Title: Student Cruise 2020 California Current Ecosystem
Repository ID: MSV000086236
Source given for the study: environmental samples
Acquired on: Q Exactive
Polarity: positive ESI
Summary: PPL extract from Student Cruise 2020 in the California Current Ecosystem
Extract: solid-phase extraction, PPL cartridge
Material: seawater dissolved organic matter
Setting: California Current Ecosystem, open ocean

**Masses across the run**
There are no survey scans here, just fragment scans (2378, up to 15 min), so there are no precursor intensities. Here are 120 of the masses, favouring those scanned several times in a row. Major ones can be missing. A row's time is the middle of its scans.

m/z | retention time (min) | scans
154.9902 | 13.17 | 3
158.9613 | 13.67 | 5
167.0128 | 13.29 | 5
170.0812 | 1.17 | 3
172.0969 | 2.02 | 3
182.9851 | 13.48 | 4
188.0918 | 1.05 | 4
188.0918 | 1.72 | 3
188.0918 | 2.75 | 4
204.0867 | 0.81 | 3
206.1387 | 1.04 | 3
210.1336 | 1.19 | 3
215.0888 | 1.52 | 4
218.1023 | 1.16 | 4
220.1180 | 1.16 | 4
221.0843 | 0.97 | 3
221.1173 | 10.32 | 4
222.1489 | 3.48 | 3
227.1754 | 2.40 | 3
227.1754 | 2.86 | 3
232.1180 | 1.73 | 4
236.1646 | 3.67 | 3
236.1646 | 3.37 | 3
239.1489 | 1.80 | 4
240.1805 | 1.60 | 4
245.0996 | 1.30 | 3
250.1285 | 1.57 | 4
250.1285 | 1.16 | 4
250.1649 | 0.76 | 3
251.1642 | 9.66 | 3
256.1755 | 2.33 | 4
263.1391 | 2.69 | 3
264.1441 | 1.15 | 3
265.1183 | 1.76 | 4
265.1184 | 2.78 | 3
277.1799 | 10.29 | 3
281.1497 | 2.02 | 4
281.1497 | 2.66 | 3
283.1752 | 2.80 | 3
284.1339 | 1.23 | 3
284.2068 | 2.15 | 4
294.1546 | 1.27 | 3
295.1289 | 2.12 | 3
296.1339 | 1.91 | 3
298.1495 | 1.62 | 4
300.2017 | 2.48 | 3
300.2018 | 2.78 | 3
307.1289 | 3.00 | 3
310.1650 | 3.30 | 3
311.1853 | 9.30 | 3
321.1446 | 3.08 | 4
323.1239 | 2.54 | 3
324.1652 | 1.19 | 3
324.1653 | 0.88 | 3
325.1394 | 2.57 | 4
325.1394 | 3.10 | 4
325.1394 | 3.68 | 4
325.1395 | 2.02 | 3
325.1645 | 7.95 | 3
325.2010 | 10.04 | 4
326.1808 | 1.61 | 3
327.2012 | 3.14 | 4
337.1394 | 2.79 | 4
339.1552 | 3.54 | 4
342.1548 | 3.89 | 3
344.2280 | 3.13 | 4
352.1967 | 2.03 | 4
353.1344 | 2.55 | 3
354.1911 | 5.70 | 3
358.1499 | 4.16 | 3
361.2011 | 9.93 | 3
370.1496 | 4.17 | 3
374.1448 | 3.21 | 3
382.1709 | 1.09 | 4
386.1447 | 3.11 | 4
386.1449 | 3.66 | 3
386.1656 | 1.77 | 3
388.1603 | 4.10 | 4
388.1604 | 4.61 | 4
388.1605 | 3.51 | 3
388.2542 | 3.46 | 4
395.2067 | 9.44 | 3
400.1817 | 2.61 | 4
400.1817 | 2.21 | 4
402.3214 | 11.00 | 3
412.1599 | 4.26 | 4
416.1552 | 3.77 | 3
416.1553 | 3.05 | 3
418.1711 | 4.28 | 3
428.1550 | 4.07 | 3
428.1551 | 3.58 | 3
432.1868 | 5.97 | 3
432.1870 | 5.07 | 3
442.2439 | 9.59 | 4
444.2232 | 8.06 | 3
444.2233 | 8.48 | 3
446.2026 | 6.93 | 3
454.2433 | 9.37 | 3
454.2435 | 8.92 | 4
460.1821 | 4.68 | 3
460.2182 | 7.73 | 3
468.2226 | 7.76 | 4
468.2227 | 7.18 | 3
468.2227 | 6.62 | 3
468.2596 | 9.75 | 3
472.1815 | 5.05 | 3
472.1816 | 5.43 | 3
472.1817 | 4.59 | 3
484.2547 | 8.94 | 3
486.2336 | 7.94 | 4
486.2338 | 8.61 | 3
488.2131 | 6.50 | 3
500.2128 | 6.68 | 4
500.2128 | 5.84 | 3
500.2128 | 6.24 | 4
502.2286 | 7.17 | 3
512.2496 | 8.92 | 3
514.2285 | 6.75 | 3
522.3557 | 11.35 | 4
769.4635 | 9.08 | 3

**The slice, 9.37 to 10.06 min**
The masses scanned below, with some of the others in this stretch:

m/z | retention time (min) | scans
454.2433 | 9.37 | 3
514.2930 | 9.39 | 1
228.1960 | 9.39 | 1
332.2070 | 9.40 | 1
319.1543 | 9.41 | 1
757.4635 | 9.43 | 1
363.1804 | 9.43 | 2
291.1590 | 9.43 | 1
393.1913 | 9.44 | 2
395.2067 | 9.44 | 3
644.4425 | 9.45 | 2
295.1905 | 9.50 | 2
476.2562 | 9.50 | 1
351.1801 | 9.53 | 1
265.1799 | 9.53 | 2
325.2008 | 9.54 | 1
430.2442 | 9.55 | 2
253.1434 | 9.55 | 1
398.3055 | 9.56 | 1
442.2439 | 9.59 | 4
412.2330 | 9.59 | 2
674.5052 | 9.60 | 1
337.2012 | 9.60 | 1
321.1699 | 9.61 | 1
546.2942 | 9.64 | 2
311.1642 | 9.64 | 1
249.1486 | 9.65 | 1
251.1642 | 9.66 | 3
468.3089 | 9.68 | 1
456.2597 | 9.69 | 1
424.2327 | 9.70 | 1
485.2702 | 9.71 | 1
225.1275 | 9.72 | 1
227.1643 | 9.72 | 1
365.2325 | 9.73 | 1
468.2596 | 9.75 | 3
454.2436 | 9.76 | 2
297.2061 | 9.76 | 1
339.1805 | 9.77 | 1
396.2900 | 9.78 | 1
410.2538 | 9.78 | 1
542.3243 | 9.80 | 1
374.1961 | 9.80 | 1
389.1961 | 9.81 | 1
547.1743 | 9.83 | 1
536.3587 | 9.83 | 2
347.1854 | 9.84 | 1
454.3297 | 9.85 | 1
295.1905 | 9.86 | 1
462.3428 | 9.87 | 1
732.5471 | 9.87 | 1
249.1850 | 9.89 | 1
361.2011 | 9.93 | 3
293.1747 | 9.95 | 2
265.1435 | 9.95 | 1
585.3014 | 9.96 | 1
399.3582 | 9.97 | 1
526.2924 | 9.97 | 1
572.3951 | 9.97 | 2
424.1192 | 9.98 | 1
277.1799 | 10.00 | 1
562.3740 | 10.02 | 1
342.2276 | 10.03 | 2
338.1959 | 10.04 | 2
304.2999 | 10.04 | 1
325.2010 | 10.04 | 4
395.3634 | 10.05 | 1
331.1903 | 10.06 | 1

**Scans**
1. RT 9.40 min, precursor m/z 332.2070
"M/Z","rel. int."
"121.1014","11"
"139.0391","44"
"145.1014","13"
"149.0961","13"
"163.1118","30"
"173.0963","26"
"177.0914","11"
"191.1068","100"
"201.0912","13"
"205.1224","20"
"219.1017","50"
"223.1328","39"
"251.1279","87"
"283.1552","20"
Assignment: Ion C16H30NO6+, likely [M+NH4]+ of C16H26O6; structure open. (p = 0.96).
Peak formulas, by exact mass: 121.1014 C9H13+; 139.0391 C7H7O3+; 145.1014 C11H13+; 149.0961 C10H13O+; 163.1118 C11H15O+; 173.0963 C12H13O+; 177.0914 C11H13O2+; 201.0912 C13H13O2+; 205.1224 C13H17O2+; 219.1017 C13H15O3+; 223.1328 C13H19O3+; 251.1279 C14H19O4+; 283.1552 C15H23O5+

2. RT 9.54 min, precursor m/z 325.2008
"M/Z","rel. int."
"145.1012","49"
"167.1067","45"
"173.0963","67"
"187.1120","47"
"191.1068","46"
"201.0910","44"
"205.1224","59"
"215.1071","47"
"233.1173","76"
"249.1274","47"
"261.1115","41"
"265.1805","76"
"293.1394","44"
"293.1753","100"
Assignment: Best ion formula, uncertain: C18H29O5+. (p = 0.72).
Peak formulas, by exact mass: 145.1012 C11H13+; 167.1067 C10H15O2+; 173.0963 C12H13O+; 191.1068 C12H15O2+; 205.1224 C13H17O2+; 265.1805 C16H25O3+ loss of C2H4O2; 293.1753 C17H25O4+ loss of CH4O

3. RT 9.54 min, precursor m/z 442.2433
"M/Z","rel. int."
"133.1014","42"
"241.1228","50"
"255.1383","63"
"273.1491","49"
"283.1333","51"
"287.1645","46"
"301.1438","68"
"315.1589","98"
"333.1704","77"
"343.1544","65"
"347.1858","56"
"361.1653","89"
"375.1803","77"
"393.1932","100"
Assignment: Ion C22H36NO8+, likely [M+NH4]+ of C22H32O8; structure open. (p = 0.97).
Peak formulas, by exact mass: 133.1014 C10H13+; 241.1228 C16H17O2+; 315.1589 C19H23O4+; 333.1704 C19H25O5+; 343.1544 C20H23O5+; 347.1858 C20H27O5+; 361.1653 C20H25O6+; 375.1803 C21H27O6+

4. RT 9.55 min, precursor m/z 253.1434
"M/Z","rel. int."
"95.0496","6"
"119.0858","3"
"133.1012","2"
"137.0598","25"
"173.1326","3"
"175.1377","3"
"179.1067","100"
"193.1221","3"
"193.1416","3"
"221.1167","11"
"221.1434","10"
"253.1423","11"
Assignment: Ion C14H21O4+, likely [M+H]+ of C14H20O4; structure open. (p = 0.90).
Peak formulas, by exact mass: 95.0496 C6H7O+; 137.0598 C8H9O2+; 179.1067 C11H15O2+ loss of C3H6O2; 253.1423 C14H21O4+ (precursor)

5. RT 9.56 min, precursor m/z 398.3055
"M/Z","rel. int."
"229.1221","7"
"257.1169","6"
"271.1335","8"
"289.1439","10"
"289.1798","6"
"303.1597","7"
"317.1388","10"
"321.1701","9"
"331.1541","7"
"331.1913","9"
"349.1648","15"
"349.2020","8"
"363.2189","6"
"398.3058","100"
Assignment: No confident match or formula.

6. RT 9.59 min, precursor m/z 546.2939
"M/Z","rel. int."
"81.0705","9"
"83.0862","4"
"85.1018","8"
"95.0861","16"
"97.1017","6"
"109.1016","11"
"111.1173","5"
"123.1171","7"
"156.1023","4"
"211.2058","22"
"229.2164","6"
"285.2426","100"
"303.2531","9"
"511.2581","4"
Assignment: Tentatively the lipid SQMG 14:0 (C23H44O11S, [M+NH4]+). (p = 0.67).
Peak formulas, by exact mass: 81.0705 C6H9+; 85.1018 C6H13+; 95.0861 C7H11+; 97.1017 C7H13+; 109.1016 C8H13+; 111.1173 C8H15+; 123.1171 C9H15+; 211.2058 C14H27O+; 229.2164 C14H29O2+; 285.2426 C17H33O3+; 303.2531 C17H35O4+

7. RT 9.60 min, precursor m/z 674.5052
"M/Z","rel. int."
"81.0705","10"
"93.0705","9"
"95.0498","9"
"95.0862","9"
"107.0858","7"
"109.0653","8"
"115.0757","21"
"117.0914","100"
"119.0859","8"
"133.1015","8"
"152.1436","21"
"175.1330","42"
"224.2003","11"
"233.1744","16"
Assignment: Ion formula C33H72NO12+; adduct and structure open. (p = 0.97). Class: Organooxygen compounds. This scan alone may not settle the call.
Peak formulas, by exact mass: 81.0705 C6H9+; 93.0705 C7H9+; 95.0498 C6H7O+; 95.0862 C7H11+; 107.0858 C8H11+; 109.0653 C7H9O+; 115.0757 C6H11O2+; 117.0914 C6H13O2+; 119.0859 C9H11+; 133.1015 C10H13+; 152.1436 C10H18N+; 175.1330 C9H19O3+; 233.1744 C12H25O4+

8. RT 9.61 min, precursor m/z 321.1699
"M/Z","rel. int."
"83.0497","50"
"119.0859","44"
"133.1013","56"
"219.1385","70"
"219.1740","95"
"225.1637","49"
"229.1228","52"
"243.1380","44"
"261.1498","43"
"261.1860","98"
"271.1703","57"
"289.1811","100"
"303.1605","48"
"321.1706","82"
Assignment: Ion C18H25O5+, likely [M+H]+ of C18H24O5; structure open. (p = 0.71).
Peak formulas, by exact mass: 83.0497 C5H7O+; 119.0859 C9H11+; 133.1013 C10H13+; 219.1385 C14H19O2+; 219.1740 C15H23O+; 225.1637 C17H21+ loss of CH4O5; 229.1228 C15H17O2+ loss of C3H8O3; 243.1380 C16H19O2+ loss of C2H6O3; 261.1498 C16H21O3+ loss of C2H4O2; 303.1605 C18H23O4+ loss of H2O; 321.1706 C18H25O5+ (precursor)

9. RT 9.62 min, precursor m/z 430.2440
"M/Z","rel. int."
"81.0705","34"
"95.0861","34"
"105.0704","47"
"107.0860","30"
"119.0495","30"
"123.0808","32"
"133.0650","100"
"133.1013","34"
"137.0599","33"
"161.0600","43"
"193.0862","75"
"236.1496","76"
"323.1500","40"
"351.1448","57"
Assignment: Ion formula C21H36NO8+; adduct and structure open. This scan alone may not settle the call. (p = 0.94).
Peak formulas, by exact mass: 81.0705 C6H9+; 95.0861 C7H11+; 105.0704 C8H9+; 107.0860 C8H11+; 119.0495 C8H7O+; 123.0808 C8H11O+; 133.0650 C9H9O+; 133.1013 C10H13+; 137.0599 C8H9O2+; 161.0600 C10H9O2+; 193.0862 C11H13O3+; 236.1496 C10H22NO5+

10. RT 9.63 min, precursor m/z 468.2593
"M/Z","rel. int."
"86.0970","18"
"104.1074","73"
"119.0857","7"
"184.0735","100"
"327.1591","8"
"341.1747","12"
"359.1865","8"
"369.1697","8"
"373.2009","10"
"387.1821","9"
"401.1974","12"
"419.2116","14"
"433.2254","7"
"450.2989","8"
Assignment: Ranked ion formulas (unconfirmed): C24H38NO8+ 0.80. If C24H38NO8+: fragments: 401.1974 C23H29O6+, 387.1821 C22H27O6+, 373.2009 C22H29O5+, 369.1697 C22H25O5+, 359.1865 C21H27O5+, 341.1747 C21H25O4+, 119.0857 C9H11+.

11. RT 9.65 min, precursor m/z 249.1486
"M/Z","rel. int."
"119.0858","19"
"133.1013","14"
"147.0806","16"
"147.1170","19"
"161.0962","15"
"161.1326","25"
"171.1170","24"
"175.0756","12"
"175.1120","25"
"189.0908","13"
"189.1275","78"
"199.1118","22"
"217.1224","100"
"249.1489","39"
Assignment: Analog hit: a known compound | CC1C(=O)OC2C1CCC1(C)C(=O)C(=O)C(O)C(C)C21 | [M+H]+ | delta -31.9898 | -O2. 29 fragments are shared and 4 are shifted. So [M+H]+ of C15H20O3. Reads as two oxygens fewer. The link is tentative.
Peak formulas, by exact mass: 119.0858 C9H11+; 133.1013 C10H13+; 147.0806 C10H11O+; 147.1170 C11H15+; 161.0962 C11H13O+ loss of C4H8O2; 161.1326 C12H17+ loss of C3H4O3; 171.1170 C13H15+ loss of C2H6O3; 175.0756 C11H11O2+ loss of C4H10O; 175.1120 C12H15O+ loss of C3H6O2; 189.0908 C12H13O2+ loss of C3H8O; 189.1275 C13H17O+ loss of C2H4O2; 199.1118 C14H15O+; 217.1224 C14H17O2+ loss of CH4O; 249.1489 C15H21O3+ (precursor)

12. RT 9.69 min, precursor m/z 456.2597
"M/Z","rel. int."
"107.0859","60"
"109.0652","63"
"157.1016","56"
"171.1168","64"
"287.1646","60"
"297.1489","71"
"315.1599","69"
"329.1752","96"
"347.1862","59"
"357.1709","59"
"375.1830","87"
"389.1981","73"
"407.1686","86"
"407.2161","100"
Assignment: Ion C23H38NO8+, likely [M+NH4]+ of C23H34O8; structure open. (p = 0.94).
Peak formulas, by exact mass: 107.0859 C8H11+; 109.0652 C7H9O+; 157.1016 C12H13+; 171.1168 C13H15+; 329.1752 C20H25O4+; 347.1862 C20H27O5+; 357.1709 C21H25O5+

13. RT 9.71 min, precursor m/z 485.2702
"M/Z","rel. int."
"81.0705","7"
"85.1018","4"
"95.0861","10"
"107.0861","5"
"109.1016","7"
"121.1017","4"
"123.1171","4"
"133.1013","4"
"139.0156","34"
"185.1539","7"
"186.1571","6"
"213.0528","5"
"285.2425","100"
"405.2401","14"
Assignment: By mass alone: 109.1016 C8H13+, 95.0861 C7H11+, 81.0705 C6H9+.

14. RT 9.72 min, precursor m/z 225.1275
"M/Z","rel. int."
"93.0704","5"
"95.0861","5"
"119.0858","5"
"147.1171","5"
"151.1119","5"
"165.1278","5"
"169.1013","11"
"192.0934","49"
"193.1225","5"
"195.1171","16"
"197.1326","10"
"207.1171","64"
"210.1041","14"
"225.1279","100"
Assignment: Ion formula C16H17O+; adduct and structure open. (p = 0.99).
Peak formulas, by exact mass: 93.0704 C7H9+; 95.0861 C7H11+; 119.0858 C9H11+; 169.1013 C13H13+ loss of C3H4O; 192.0934 C15H12+•; 195.1171 C15H15+ loss of CH2O; 197.1326 C15H17+ loss of CO; 207.1171 C16H15+ loss of H2O; 210.1041 C15H14O+•; 225.1279 C16H17O+ (precursor)

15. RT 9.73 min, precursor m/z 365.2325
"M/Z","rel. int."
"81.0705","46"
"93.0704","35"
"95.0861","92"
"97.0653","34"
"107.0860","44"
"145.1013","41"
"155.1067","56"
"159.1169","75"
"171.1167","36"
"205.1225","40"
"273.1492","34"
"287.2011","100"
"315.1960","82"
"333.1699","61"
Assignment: Ion formula C21H33O5+; adduct and structure open. (p = 0.91).
Peak formulas, by exact mass: 81.0705 C6H9+; 93.0704 C7H9+; 95.0861 C7H11+; 97.0653 C6H9O+; 107.0860 C8H11+; 145.1013 C11H13+; 155.1067 C9H15O2+; 159.1169 C12H15+; 171.1167 C13H15+; 205.1225 C13H17O2+; 287.2011 C19H27O2+ loss of C2H6O3; 315.1960 C20H27O3+

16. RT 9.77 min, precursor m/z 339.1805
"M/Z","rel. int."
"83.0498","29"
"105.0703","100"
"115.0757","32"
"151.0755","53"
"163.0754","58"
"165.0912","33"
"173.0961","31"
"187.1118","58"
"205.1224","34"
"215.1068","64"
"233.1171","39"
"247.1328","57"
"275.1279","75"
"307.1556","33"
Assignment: Ion C18H27O6+, likely [M+H]+ of C18H26O6; structure open. (p = 0.87).
Peak formulas, by exact mass: 83.0498 C5H7O+; 105.0703 C8H9+; 115.0757 C6H11O2+; 151.0755 C9H11O2+; 163.0754 C10H11O2+; 165.0912 C10H13O2+; 173.0961 C12H13O+; 187.1118 C13H15O+; 205.1224 C13H17O2+; 233.1171 C14H17O3+; 247.1328 C15H19O3+ loss of C3H8O3; 275.1279 C16H19O4+; 307.1556 C17H23O5+ loss of CH4O

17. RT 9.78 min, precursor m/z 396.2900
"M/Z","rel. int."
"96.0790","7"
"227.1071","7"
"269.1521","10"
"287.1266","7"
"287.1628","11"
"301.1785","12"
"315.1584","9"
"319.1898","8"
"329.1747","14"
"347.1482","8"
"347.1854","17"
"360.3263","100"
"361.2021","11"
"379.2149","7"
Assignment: Ion formula C26H38NO2+; adduct and structure open. This scan alone may not settle the call. Much of the strong signal is not assigned to this ion.

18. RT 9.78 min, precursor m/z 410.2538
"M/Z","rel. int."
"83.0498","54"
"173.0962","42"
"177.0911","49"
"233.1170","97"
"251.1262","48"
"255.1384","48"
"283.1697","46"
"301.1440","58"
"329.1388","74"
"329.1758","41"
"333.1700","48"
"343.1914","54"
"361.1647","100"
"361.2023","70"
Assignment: Best ion formula, uncertain: C22H36NO6+. (p = 0.74).
Peak formulas, by exact mass: 83.0498 C5H7O+; 173.0962 C12H13O+; 177.0911 C11H13O2+; 233.1170 C14H17O3+; 283.1697 C19H23O2+; 329.1758 C20H25O4+; 333.1700 C19H25O5+; 343.1914 C21H27O4+; 361.2023 C21H29O5+

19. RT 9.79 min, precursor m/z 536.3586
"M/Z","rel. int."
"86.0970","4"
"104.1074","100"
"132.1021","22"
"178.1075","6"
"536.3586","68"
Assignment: Ion formula C30H50NO7+; adduct and structure open. This scan alone may not settle the call. (p = 0.91).
Peak formulas, by exact mass: 86.0970 C5H12N+; 104.1074 C5H14NO+; 132.1021 C6H14NO2+; 178.1075 C7H16NO4+; 536.3586 C30H50NO7+ (precursor)

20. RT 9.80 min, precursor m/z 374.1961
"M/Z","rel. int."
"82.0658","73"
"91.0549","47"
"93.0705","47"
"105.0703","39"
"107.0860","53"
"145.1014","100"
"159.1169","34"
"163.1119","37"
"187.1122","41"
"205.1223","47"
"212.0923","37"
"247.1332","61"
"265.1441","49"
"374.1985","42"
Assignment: Best ion formula, uncertain: C21H28NO5+. (p = 0.87).
Peak formulas, by exact mass: 82.0658 C5H8N+; 91.0549 C7H7+; 93.0705 C7H9+; 105.0703 C8H9+; 107.0860 C8H11+; 145.1014 C11H13+; 159.1169 C12H15+; 163.1119 C11H15O+; 187.1122 C13H15O+; 205.1223 C13H17O2+; 212.0923 C10H14NO4+; 247.1332 C15H19O3+; 265.1441 C15H21O4+; 374.1985 C21H28NO5+ (precursor)

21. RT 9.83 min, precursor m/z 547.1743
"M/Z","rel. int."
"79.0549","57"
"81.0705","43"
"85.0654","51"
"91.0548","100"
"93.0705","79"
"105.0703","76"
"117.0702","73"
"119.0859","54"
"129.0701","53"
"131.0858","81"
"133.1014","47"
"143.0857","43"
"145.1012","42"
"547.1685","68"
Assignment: Ranked ion formulas (unconfirmed): C26H31N2O9S+ 0.43; C34H27O7+ 0.24. By mass alone: 145.1012 C11H13+, 143.0857 C11H11+, 133.1014 C10H13+, 131.0858 C10H11+, 129.0701 C10H9+, 119.0859 C9H11+, 117.0702 C9H9+, 105.0703 C8H9+, 93.0705 C7H9+, 91.0548 C7H7+, 85.0654 C5H9O+, 81.0705 C6H9+. Commonly read as 91.0548 (benzyl or tropylium), though other structures fit.

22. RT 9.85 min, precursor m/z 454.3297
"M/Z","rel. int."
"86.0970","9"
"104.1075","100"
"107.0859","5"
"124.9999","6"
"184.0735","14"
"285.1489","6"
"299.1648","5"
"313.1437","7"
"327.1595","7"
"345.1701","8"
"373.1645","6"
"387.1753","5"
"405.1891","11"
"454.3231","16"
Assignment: Tentatively the lipid LPC O-14:0 (C22H48NO6P, [M+H]+). (p = 0.68).
Peak formulas, by exact mass: 86.0970 C5H12N+; 104.1075 C5H14NO+; 107.0859 C8H11+; 124.9999 C2H6O4P+; 184.0735 C5H15NO4P+

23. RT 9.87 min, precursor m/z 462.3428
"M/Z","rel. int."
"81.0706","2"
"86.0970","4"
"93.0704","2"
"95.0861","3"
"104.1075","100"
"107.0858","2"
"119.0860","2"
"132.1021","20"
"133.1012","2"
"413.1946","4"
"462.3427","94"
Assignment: Tentatively LDGCC 14:0, CCCCCCCCCCCCCC(=O)OCC(O)COC(OCC[N+](C)(C)C)C(=O)[O-] or a related isomer (C24H47NO7, [M+H]+). (p = 0.65).
Peak formulas, by exact mass: 104.1075 C5H14NO+; 132.1021 C6H14NO2+; 462.3427 C24H48NO7+ (precursor)
Structure candidates for C24H47NO7 [M+H]+, most likely first: LDGCC 14:0, CCCCCCCCCCCCCC(=O)OCC(O)COC(OCC[N+](C)(C)C)C(=O)[O-] (44%); other (56%)

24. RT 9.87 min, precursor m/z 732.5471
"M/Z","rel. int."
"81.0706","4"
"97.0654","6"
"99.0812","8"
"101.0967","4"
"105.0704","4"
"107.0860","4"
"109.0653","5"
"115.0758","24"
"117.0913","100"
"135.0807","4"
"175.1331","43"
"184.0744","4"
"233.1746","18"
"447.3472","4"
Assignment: Tentatively PPG (12), CC(O)COC(C)COC(C)COC(C)COC(C)COC(C)COC(C)COC(C)COC(C)COC(C)COC(C)COC(C)CO (C36H74O13, [M+NH4]+). (p = 0.66). Class: Organooxygen compounds.
Peak formulas, by exact mass: 81.0706 C6H9+; 97.0654 C6H9O+; 99.0812 C6H11O+; 107.0860 C8H11+; 109.0653 C7H9O+; 115.0758 C6H11O2+; 117.0913 C6H13O2+; 175.1331 C9H19O3+; 233.1746 C12H25O4+
Structure candidates for C36H74O13 [M+NH4]+, most likely first: PPG (12), CC(O)COC(C)COC(C)COC(C)COC(C)COC(C)COC(C)COC(C)COC(C)COC(C)COC(C)COC(C)CO (66%); OCCCOCCCOCCCOCCCOCCCOCCCOCCCOCCCOCCCOCCCOCCCOCCCO (5%); other (29%)

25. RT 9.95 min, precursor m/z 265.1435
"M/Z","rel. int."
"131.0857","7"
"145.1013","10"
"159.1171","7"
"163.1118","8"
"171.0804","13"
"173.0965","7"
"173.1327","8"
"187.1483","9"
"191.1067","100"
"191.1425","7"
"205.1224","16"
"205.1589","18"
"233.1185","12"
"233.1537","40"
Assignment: Ion C15H21O4+, likely [M+H]+ of C15H20O4; structure open. (p = 0.88).
Peak formulas, by exact mass: 131.0857 C10H11+; 145.1013 C11H13+; 159.1171 C12H15+; 163.1118 C11H15O+; 171.0804 C12H11O+; 173.0965 C12H13O+ loss of C3H8O3; 173.1327 C13H17+ loss of C2H4O4; 187.1483 C14H19+ loss of CH2O4; 191.1067 C12H15O2+ loss of C3H6O2; 191.1425 C13H19O+ loss of C2H2O3; 205.1224 C13H17O2+ loss of C2H4O2; 233.1185 C14H17O3+ loss of CH4O

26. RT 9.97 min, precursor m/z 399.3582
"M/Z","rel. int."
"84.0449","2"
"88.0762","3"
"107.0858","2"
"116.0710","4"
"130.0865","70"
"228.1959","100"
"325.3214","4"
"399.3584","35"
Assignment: Ion C23H47N2O3+, likely [M+H]+ of C23H46N2O3; structure open. (p = 0.90).
Peak formulas, by exact mass: 116.0710 C5H10NO2+; 130.0865 C6H12NO2+; 228.1959 C13H26NO2+; 399.3584 C23H47N2O3+ (precursor)

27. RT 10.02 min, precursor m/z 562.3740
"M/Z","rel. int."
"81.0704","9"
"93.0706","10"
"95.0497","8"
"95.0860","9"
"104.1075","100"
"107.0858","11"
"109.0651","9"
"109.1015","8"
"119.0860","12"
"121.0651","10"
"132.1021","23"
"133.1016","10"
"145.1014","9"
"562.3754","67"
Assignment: Best ion formula, uncertain: C32H52NO7+. (p = 0.83).
Peak formulas, by exact mass: 81.0704 C6H9+; 93.0706 C7H9+; 95.0497 C6H7O+; 95.0860 C7H11+; 104.1075 C5H14NO+; 107.0858 C8H11+; 109.0651 C7H9O+; 109.1015 C8H13+; 119.0860 C9H11+; 121.0651 C8H9O+; 132.1021 C6H14NO2+; 133.1016 C10H13+; 145.1014 C11H13+; 562.3754 C32H52NO7+ (precursor)

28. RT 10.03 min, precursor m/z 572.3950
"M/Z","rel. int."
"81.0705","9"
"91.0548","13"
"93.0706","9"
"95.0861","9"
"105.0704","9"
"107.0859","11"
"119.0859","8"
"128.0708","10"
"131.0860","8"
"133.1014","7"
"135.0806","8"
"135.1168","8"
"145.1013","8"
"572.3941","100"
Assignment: Ion formula C34H54NO6+; adduct and structure open. (p = 0.91).
Peak formulas, by exact mass: 81.0705 C6H9+; 91.0548 C7H7+; 93.0706 C7H9+; 95.0861 C7H11+; 105.0704 C8H9+; 107.0859 C8H11+; 119.0859 C9H11+; 128.0708 C6H10NO2+; 131.0860 C10H11+; 133.1014 C10H13+; 135.0806 C9H11O+; 135.1168 C10H15+; 145.1013 C11H13+; 572.3941 C34H54NO6+ (precursor)

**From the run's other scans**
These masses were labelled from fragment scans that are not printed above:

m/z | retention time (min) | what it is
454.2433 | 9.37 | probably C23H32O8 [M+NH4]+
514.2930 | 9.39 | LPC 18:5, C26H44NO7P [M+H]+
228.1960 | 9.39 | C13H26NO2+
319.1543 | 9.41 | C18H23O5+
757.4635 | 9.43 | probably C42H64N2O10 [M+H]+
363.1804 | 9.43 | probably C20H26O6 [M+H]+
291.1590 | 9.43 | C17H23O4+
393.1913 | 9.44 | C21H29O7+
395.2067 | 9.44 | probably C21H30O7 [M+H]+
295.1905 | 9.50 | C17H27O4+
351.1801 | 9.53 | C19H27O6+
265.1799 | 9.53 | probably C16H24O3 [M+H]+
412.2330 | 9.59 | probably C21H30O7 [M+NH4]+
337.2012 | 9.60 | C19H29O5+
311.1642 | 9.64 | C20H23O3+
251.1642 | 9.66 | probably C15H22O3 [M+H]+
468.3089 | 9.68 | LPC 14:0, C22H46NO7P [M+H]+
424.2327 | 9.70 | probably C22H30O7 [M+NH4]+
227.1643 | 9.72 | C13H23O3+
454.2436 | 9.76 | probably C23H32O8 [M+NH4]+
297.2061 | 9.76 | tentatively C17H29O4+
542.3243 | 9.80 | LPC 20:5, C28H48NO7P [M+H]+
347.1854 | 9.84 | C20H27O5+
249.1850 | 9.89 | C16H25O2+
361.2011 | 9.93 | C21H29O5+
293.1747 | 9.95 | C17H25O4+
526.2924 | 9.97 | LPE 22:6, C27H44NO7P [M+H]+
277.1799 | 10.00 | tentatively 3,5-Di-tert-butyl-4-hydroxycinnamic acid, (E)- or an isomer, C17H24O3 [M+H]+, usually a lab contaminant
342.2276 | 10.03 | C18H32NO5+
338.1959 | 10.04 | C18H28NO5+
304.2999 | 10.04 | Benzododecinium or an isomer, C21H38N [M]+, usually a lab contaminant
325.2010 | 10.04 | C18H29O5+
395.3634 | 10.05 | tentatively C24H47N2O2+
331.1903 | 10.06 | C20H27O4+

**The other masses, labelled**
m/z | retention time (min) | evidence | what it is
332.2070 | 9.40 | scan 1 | probably C16H26O6 [M+NH4]+
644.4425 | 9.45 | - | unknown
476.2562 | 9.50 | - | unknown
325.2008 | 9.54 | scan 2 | tentatively C18H29O5+
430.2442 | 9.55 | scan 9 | probably C21H36NO8+
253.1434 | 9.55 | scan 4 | probably C14H20O4 [M+H]+
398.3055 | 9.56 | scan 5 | unknown
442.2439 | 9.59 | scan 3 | probably C22H32O8 [M+NH4]+
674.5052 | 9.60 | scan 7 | probably C33H72NO12+
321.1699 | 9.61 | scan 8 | probably C18H24O5 [M+H]+
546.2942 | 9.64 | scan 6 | tentatively SQMG 14:0, C23H44O11S [M+NH4]+
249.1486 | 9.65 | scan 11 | probably C15H20O3 [M+H]+
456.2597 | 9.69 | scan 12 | probably C23H34O8 [M+NH4]+
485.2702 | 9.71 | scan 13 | unknown
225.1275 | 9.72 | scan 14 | C16H17O+
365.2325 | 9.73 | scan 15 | C21H33O5+
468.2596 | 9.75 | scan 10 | unknown
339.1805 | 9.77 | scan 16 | probably C18H26O6 [M+H]+
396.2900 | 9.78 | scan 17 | probably C26H38NO2+ (the spectrum may be mixed)
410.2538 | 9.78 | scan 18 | tentatively C22H36NO6+
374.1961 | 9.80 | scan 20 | tentatively C21H28NO5+
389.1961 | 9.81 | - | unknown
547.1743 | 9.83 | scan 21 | unknown
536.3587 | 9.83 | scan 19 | probably C30H50NO7+
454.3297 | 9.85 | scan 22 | tentatively LPC O-14:0, C22H48NO6P [M+H]+
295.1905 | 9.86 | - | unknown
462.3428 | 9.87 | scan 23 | tentatively LDGCC 14:0 or an isomer, C24H47NO7 [M+H]+
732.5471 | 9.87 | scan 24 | tentatively PPG (12), C36H74O13 [M+NH4]+, usually a lab contaminant
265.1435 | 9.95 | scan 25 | probably C15H20O4 [M+H]+
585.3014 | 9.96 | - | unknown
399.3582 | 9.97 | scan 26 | probably C23H46N2O3 [M+H]+
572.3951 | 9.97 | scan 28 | C34H54NO6+
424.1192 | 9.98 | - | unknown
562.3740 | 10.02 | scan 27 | tentatively C32H52NO7+